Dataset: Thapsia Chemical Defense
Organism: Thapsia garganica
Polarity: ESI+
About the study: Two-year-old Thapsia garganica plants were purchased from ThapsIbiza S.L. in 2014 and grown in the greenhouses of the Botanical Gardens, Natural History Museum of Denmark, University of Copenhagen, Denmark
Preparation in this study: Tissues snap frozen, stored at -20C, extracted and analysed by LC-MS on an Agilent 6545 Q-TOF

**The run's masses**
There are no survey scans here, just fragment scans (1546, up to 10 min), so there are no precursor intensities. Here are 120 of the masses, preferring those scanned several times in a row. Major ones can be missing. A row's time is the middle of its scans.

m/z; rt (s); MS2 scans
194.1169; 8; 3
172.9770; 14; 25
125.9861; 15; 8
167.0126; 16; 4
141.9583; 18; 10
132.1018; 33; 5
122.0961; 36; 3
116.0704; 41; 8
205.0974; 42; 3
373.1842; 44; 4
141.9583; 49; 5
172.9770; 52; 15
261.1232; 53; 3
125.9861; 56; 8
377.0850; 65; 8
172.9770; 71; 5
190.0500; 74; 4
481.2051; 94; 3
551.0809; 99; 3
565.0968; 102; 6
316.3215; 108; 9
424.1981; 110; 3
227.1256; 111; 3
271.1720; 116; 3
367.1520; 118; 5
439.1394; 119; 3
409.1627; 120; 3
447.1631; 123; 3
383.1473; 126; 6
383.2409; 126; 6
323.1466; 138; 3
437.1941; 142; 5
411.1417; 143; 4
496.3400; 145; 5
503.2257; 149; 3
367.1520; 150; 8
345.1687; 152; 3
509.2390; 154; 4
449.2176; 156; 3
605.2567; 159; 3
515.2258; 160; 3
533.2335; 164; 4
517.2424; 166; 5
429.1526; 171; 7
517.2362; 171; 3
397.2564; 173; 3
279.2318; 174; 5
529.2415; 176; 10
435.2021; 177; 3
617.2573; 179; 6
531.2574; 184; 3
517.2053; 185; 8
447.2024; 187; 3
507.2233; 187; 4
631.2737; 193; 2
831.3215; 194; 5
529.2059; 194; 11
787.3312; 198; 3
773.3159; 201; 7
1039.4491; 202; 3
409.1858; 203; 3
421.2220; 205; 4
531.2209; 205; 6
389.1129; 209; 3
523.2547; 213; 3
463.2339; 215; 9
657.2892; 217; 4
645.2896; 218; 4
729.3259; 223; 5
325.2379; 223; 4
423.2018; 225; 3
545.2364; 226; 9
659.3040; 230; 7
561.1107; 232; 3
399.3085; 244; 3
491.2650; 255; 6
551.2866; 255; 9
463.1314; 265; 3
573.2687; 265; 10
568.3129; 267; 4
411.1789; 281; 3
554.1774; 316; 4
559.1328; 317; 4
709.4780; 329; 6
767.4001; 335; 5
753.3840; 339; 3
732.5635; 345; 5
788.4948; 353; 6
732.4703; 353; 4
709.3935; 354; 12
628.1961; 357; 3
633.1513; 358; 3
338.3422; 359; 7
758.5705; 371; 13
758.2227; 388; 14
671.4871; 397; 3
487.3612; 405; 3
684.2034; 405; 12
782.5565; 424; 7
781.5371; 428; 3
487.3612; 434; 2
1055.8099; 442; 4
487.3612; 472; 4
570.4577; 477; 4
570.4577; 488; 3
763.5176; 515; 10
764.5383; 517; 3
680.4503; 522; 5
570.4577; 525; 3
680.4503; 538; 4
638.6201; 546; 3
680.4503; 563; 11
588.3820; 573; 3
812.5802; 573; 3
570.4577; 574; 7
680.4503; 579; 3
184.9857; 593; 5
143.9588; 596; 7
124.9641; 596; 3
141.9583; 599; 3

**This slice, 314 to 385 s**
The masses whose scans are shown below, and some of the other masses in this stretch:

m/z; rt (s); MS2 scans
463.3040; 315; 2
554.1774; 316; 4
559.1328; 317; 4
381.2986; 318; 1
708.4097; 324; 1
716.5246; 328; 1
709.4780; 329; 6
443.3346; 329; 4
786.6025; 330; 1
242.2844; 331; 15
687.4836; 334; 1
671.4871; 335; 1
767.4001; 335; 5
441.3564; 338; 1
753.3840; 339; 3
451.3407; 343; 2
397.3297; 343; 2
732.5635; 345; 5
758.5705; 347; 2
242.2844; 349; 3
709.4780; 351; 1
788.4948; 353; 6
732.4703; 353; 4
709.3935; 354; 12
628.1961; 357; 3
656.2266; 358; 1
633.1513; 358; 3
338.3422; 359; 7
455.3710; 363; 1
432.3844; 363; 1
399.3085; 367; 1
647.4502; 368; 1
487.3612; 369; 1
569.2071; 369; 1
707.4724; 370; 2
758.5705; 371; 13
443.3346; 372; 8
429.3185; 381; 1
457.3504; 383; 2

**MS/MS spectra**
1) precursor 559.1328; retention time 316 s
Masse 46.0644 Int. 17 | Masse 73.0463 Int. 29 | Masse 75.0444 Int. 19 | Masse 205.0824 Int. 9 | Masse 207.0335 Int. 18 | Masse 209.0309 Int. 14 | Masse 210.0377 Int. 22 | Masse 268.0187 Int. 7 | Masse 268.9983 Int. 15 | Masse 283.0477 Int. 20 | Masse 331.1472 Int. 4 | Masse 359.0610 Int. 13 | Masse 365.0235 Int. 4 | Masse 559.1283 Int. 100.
Fragments with one fitting formula: 75.0444 C3H7O2+, 46.0644 C2H8N+. No confident formula. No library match.

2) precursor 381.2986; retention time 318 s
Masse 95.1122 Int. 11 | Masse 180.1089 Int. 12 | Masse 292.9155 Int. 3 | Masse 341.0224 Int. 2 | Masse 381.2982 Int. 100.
The ion is C21H42NaO4+. Another ion of the same compound would help confirm this.

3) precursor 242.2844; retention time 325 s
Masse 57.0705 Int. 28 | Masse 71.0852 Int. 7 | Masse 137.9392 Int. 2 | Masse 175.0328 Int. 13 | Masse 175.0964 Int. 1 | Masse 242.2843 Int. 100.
The ion is C16H36N+. (p = 1.00). Class: Organonitrogen compounds.
Peak formulas, by exact mass: m/z 242.2843 C16H36N+ precursor; m/z 71.0852 C5H11+; m/z 57.0705 C4H9+

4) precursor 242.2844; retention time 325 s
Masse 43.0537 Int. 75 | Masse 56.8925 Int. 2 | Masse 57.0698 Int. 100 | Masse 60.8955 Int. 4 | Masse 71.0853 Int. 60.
The ion is C16H36N+. (p = 1.00). Class: Organonitrogen compounds.
Peak formulas, by exact mass: m/z 71.0853 C5H11+; m/z 57.0698 C4H9+; m/z 43.0537 C3H7+

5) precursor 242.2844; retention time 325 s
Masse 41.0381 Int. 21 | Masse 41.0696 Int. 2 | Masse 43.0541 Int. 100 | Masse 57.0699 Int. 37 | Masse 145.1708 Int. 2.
The ion is C16H36N+. (p = 1.00). Class: Organonitrogen compounds.
Peak formulas, by exact mass: m/z 57.0699 C4H9+; m/z 43.0541 C3H7+; m/z 41.0381 C3H5+

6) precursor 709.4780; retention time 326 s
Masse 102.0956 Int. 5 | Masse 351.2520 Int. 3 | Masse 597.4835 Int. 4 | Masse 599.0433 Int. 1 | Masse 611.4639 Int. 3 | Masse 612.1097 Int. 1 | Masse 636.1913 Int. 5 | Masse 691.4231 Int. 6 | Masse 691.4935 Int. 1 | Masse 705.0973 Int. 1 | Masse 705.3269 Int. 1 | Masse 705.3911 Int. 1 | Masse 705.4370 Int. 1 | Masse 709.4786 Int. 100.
The ion is C38H71NaO8P+. A better scan would help confirm this.

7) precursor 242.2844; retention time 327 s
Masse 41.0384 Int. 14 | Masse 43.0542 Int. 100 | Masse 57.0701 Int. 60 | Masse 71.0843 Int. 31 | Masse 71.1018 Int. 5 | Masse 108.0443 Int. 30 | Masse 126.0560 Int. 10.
The ion is C16H36N+. (p = 1.00). Class: Organonitrogen compounds.
Peak formulas, by exact mass: m/z 71.0843 C5H11+; m/z 57.0701 C4H9+; m/z 43.0542 C3H7+; m/z 41.0384 C3H5+

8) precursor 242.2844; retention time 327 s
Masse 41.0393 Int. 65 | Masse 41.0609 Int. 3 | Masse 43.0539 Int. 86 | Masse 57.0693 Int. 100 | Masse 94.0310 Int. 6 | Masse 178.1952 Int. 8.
The ion is C16H36N+. (p = 1.00). Class: Organonitrogen compounds.
Peak formulas, by exact mass: m/z 57.0693 C4H9+; m/z 43.0539 C3H7+; m/z 41.0393 C3H5+

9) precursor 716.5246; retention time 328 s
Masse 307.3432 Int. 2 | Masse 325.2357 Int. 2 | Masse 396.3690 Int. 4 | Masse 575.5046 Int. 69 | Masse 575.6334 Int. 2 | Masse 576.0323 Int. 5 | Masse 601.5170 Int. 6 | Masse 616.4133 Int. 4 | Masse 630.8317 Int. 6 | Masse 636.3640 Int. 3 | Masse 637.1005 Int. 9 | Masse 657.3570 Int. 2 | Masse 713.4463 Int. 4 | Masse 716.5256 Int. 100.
Lipid: PE 34:2 (C39H74NO8P, [M+H]+).
Peak formulas, by exact mass: m/z 716.5256 C39H75NO8P+ precursor; m/z 575.5046 C37H67O4+

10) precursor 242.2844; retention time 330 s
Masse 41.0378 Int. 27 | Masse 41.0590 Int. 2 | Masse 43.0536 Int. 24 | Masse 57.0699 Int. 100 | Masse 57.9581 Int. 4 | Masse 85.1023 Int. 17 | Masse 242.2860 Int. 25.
The ion is C16H36N+. (p = 1.00). Class: Organonitrogen compounds.
Peak formulas, by exact mass: m/z 242.2860 C16H36N+ precursor; m/z 57.0699 C4H9+; m/z 43.0536 C3H7+; m/z 41.0378 C3H5+

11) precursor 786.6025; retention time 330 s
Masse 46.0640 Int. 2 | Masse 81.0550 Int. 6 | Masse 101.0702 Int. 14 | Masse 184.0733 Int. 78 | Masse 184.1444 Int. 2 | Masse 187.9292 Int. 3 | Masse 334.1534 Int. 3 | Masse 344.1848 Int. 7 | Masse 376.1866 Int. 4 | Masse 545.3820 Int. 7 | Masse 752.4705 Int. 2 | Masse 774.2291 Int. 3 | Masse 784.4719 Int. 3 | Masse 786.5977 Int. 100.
[M+H]+ of PC 36:2, C44H84NO8P (rule-based lipid annotation).
Peak formulas, by exact mass: m/z 786.5977 C44H85NO8P+ precursor; m/z 376.1866 C17H31NO6P+; m/z 184.0733 C5H15NO4P+

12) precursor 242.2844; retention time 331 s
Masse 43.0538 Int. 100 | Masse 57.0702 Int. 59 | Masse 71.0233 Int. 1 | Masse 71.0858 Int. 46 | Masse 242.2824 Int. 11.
The ion is C16H36N+. (p = 1.00). Class: Organonitrogen compounds.
Peak formulas, by exact mass: m/z 242.2824 C16H36N+ precursor; m/z 71.0858 C5H11+; m/z 57.0702 C4H9+; m/z 43.0538 C3H7+

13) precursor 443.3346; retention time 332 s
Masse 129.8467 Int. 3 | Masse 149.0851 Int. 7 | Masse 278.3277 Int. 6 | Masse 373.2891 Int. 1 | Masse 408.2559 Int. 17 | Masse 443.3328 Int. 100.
Ion formula probably C23H48NaO6+. A better scan would help confirm this.

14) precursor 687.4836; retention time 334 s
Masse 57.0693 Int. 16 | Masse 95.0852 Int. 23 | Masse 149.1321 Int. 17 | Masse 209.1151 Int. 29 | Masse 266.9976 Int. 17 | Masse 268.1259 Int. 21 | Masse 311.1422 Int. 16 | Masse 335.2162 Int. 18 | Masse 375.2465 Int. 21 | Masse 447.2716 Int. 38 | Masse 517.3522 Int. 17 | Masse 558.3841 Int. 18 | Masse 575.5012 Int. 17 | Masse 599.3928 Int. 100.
Fragments with one fitting formula: 149.1321 C11H17+, 95.0852 C7H11+, 57.0693 C4H9+. No confident formula. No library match.

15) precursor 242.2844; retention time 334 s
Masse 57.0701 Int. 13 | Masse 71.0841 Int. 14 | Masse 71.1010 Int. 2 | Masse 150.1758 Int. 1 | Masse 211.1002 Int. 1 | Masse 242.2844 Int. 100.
The ion is C16H36N+. A better scan would help confirm this.

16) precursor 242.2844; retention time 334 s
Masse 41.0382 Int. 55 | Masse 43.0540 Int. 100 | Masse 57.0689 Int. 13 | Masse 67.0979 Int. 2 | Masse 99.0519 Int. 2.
The ion is C16H36N+. (p = 1.00). Class: Organonitrogen compounds.
Peak formulas, by exact mass: m/z 57.0689 C4H9+; m/z 43.0540 C3H7+; m/z 41.0382 C3H5+

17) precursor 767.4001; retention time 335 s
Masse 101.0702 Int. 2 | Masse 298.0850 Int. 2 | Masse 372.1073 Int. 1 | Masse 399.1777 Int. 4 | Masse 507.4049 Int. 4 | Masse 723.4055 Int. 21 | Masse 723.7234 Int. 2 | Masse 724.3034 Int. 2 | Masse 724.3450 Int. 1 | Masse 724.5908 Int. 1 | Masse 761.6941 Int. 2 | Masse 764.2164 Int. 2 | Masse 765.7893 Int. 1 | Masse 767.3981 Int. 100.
Mass differences fit CO2 to 723.4055. Fragments with one fitting formula: 101.0702 C4H9N2O+. No confident formula. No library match.

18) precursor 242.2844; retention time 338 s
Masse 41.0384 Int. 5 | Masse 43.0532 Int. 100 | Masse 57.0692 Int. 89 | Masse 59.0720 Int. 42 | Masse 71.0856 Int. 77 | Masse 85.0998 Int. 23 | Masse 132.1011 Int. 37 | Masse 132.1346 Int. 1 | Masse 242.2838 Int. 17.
The ion is C16H36N+. (p = 1.00). Class: Organonitrogen compounds.
Peak formulas, by exact mass: m/z 242.2838 C16H36N+ precursor; m/z 85.0998 C6H13+; m/z 71.0856 C5H11+; m/z 57.0692 C4H9+; m/z 43.0532 C3H7+; m/z 41.0384 C3H5+

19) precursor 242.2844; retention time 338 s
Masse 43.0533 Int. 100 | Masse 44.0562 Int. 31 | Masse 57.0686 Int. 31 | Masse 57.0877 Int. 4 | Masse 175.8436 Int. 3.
The ion is C16H36N+. (p = 1.00). Class: Organonitrogen compounds.
Peak formulas, by exact mass: m/z 57.0686 C4H9+; m/z 43.0533 C3H7+

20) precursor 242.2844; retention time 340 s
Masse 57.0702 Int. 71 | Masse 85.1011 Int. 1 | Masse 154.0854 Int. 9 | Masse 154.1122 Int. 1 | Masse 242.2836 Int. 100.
The ion is C16H36N+. (p = 1.00). Class: Organonitrogen compounds.
Peak formulas, by exact mass: m/z 242.2836 C16H36N+ precursor; m/z 57.0702 C4H9+

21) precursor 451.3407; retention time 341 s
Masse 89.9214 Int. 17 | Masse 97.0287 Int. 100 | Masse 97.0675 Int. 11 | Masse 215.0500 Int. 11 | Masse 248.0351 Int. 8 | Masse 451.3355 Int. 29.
Fragments with one fitting formula: 97.0287 C5H5O2+. Ranked ion formulas (unconfirmed): C27H47O5+, score 0.46. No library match.

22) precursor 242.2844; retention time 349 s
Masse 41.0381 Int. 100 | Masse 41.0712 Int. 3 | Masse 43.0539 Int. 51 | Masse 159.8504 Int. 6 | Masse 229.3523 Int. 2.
The ion is C16H36N+. (p = 1.00). Class: Organonitrogen compounds.
Peak formulas, by exact mass: m/z 43.0539 C3H7+; m/z 41.0381 C3H5+

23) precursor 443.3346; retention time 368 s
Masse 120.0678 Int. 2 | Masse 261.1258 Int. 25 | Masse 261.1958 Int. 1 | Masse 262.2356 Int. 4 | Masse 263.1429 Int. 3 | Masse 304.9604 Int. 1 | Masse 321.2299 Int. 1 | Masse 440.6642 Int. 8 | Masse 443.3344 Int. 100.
Ion formula probably C23H48NaO6+. A better scan would help confirm this.

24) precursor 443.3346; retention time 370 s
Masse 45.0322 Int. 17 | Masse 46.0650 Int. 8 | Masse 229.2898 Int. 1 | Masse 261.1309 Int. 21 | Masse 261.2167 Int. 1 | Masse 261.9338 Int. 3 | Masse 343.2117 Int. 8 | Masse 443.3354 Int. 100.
Ion formula probably C23H48NaO6+. A better scan would help confirm this. (p = 0.81).
Possible structures for C23H48O6 [M+Na]+ (probability): 2-[2-[2-[2-(2-tridecoxyethoxy)ethoxy]ethoxy]ethoxy]ethanol, CCCCCCCCCCCCCOCCOCCOCCOCCOCCO, p=0.20; CCCCCCCCCC(CCC)OCCOCCOCCOCCOCCO, p=0.04; CC(C)CCCCCCCCCCOCCOCCOCCOCCOCCO, p=0.04; not listed, p=0.72
Peak formulas, by exact mass: m/z 443.3354 C23H48NaO6+ precursor; m/z 261.1309 C10H22NaO6+; m/z 45.0322 C2H5O+

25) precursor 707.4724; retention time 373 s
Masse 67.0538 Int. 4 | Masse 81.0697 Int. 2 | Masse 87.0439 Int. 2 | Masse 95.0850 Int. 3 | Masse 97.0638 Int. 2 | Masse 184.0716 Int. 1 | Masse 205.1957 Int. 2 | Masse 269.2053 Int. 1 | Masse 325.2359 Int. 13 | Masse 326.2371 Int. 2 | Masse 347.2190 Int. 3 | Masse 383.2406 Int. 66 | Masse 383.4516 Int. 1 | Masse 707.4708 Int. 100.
Ion formula probably C38H68NaO10+. Another ion of the same compound would help confirm this. (p = 0.73).
Peak formulas, by exact mass: m/z 707.4708 C38H68NaO10+ precursor; m/z 67.0538 C5H7+

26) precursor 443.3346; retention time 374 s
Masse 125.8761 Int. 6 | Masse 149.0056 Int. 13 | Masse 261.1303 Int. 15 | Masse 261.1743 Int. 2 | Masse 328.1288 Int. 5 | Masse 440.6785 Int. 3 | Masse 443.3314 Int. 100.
C23H48NaO6+; most likely C23H48O6 as [M+Na]+. No structure assigned. (p = 0.72). Class: Organooxygen compounds. A better scan would help confirm this.
Possible structures for C23H48O6 [M+Na]+ (probability): CCCCCCCCCCCC(C)OCCOCCOCCOCCOCCO (in silico), p=0.05; 2-[2-[2-[2-(2-tridecoxyethoxy)ethoxy]ethoxy]ethoxy]ethanol, CCCCCCCCCCCCCOCCOCCOCCOCCOCCO, p=0.05; CCCCCCCCCC(CCC)OCCOCCOCCOCCOCCO, p=0.03; not listed, p=0.87
Peak formulas, by exact mass: m/z 443.3314 C23H48NaO6+ precursor; m/z 261.1303 C10H22NaO6+

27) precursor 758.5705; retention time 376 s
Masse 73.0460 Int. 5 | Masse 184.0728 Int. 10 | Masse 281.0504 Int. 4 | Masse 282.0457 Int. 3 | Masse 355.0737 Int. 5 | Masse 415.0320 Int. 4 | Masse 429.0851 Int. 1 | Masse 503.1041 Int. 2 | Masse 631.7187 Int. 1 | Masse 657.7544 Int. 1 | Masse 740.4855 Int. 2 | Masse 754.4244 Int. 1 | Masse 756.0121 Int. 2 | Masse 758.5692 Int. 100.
PC 34:2, C42H80NO8P, [M+H]+; phosphatidylcholine by its class-specific fragments. Sum composition; the individual chains are not resolved.
Peak formulas, by exact mass: m/z 758.5692 C42H81NO8P+ precursor; m/z 184.0728 C5H15NO4P+

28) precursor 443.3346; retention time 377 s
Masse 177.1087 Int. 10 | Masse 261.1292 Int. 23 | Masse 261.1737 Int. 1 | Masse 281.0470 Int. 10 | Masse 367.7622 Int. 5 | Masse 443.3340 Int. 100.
Ion formula probably C23H48NaO6+. A better scan would help confirm this.

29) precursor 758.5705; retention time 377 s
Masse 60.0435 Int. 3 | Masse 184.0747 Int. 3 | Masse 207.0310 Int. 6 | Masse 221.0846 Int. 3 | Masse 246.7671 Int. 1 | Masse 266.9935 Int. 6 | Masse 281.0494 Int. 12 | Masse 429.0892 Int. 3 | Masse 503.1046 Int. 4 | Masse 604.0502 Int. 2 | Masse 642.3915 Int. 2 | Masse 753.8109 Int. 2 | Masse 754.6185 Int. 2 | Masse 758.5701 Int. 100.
Ion formula probably C42H81NO8P+.

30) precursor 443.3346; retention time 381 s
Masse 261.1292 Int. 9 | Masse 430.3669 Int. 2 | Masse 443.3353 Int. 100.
Ion formula probably C23H48NaO6+. A better scan would help confirm this. (p = 0.87).
Possible structures for C23H48O6 [M+Na]+ (probability): 2-[2-[2-[2-(2-tridecoxyethoxy)ethoxy]ethoxy]ethoxy]ethanol, CCCCCCCCCCCCCOCCOCCOCCOCCOCCO, p=0.12; CC(C)CCCCCCCCCCOCCOCCOCCOCCOCCO, p=0.06; CC(C)CC(C)CCCC(C)CCOCCOCCOCCOCCOCCO, p=0.04; CC(C)CC(C)CC(C)CC(C)COCCOCCOCCOCCOCCO, p=0.03; CCC(CCCCCCOCCOCCOCCOCCOCCO)CC(C)C, p=0.03; not listed, p=0.72
Peak formulas, by exact mass: m/z 443.3353 C23H48NaO6+ precursor; m/z 261.1292 C10H22NaO6+

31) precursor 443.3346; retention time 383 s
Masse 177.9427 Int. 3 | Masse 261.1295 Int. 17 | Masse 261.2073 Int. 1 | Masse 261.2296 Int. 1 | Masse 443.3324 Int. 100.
Ion formula probably C23H48NaO6+. A better scan would help confirm this. (p = 0.86).
Possible structures for C23H48O6 [M+Na]+ (probability): 2-[2-[2-[2-(2-tridecoxyethoxy)ethoxy]ethoxy]ethoxy]ethanol, CCCCCCCCCCCCCOCCOCCOCCOCCOCCO, p=0.12; CC(C)CCCCCCCCCCOCCOCCOCCOCCOCCO, p=0.06; CC(C)CC(C)CCCC(C)CCOCCOCCOCCOCCOCCO, p=0.04; CC(C)CC(C)CC(C)CC(C)COCCOCCOCCOCCOCCO, p=0.03; CCC(CCCCCCOCCOCCOCCOCCOCCO)CC(C)C, p=0.03; not listed, p=0.72
Peak formulas, by exact mass: m/z 443.3324 C23H48NaO6+ precursor; m/z 261.2073 C14H29O4+; m/z 261.1295 C10H22NaO6+

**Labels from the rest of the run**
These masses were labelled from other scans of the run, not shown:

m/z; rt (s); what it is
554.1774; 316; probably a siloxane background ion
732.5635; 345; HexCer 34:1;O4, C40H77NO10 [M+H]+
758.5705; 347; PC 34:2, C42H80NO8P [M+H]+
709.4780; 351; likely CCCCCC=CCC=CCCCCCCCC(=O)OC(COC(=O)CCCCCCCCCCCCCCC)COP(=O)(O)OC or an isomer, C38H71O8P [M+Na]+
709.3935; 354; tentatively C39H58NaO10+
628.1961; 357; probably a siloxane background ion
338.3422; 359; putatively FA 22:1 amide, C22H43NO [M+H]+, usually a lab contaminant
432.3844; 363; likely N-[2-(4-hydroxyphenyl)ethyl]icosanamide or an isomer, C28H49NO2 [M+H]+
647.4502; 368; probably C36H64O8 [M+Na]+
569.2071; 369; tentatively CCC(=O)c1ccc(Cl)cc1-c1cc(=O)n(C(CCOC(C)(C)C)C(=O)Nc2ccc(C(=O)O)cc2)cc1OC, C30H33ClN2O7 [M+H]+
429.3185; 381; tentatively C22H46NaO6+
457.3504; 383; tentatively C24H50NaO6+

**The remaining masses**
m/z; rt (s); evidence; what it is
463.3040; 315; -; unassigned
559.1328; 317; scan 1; unassigned
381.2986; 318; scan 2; probably C21H42NaO4+
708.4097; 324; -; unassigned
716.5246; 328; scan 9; PE 34:2, C39H74NO8P [M+H]+
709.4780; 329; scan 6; probably C38H71NaO8P+
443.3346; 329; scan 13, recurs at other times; tentatively C23H48NaO6+ (perhaps background, or a peak's tail)
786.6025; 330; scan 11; PC 36:2, C44H84NO8P [M+H]+
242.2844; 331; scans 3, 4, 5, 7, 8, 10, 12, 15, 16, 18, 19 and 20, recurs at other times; C16H36N+ (perhaps background, or a peak's tail)
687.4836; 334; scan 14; unassigned
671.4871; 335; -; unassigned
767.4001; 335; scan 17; unassigned
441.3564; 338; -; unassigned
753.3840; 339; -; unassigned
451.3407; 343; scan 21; unassigned
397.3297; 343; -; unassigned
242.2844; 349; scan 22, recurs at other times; C16H36N+ (perhaps background, or a peak's tail)
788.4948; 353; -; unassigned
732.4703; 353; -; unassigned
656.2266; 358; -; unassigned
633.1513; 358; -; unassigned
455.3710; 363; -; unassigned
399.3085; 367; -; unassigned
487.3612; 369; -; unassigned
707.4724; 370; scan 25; tentatively C38H68NaO10+
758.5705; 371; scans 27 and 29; PC 34:2, C42H80NO8P [M+H]+
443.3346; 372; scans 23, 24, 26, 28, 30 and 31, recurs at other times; probably C23H48O6 [M+Na]+ (perhaps background, or a peak's tail)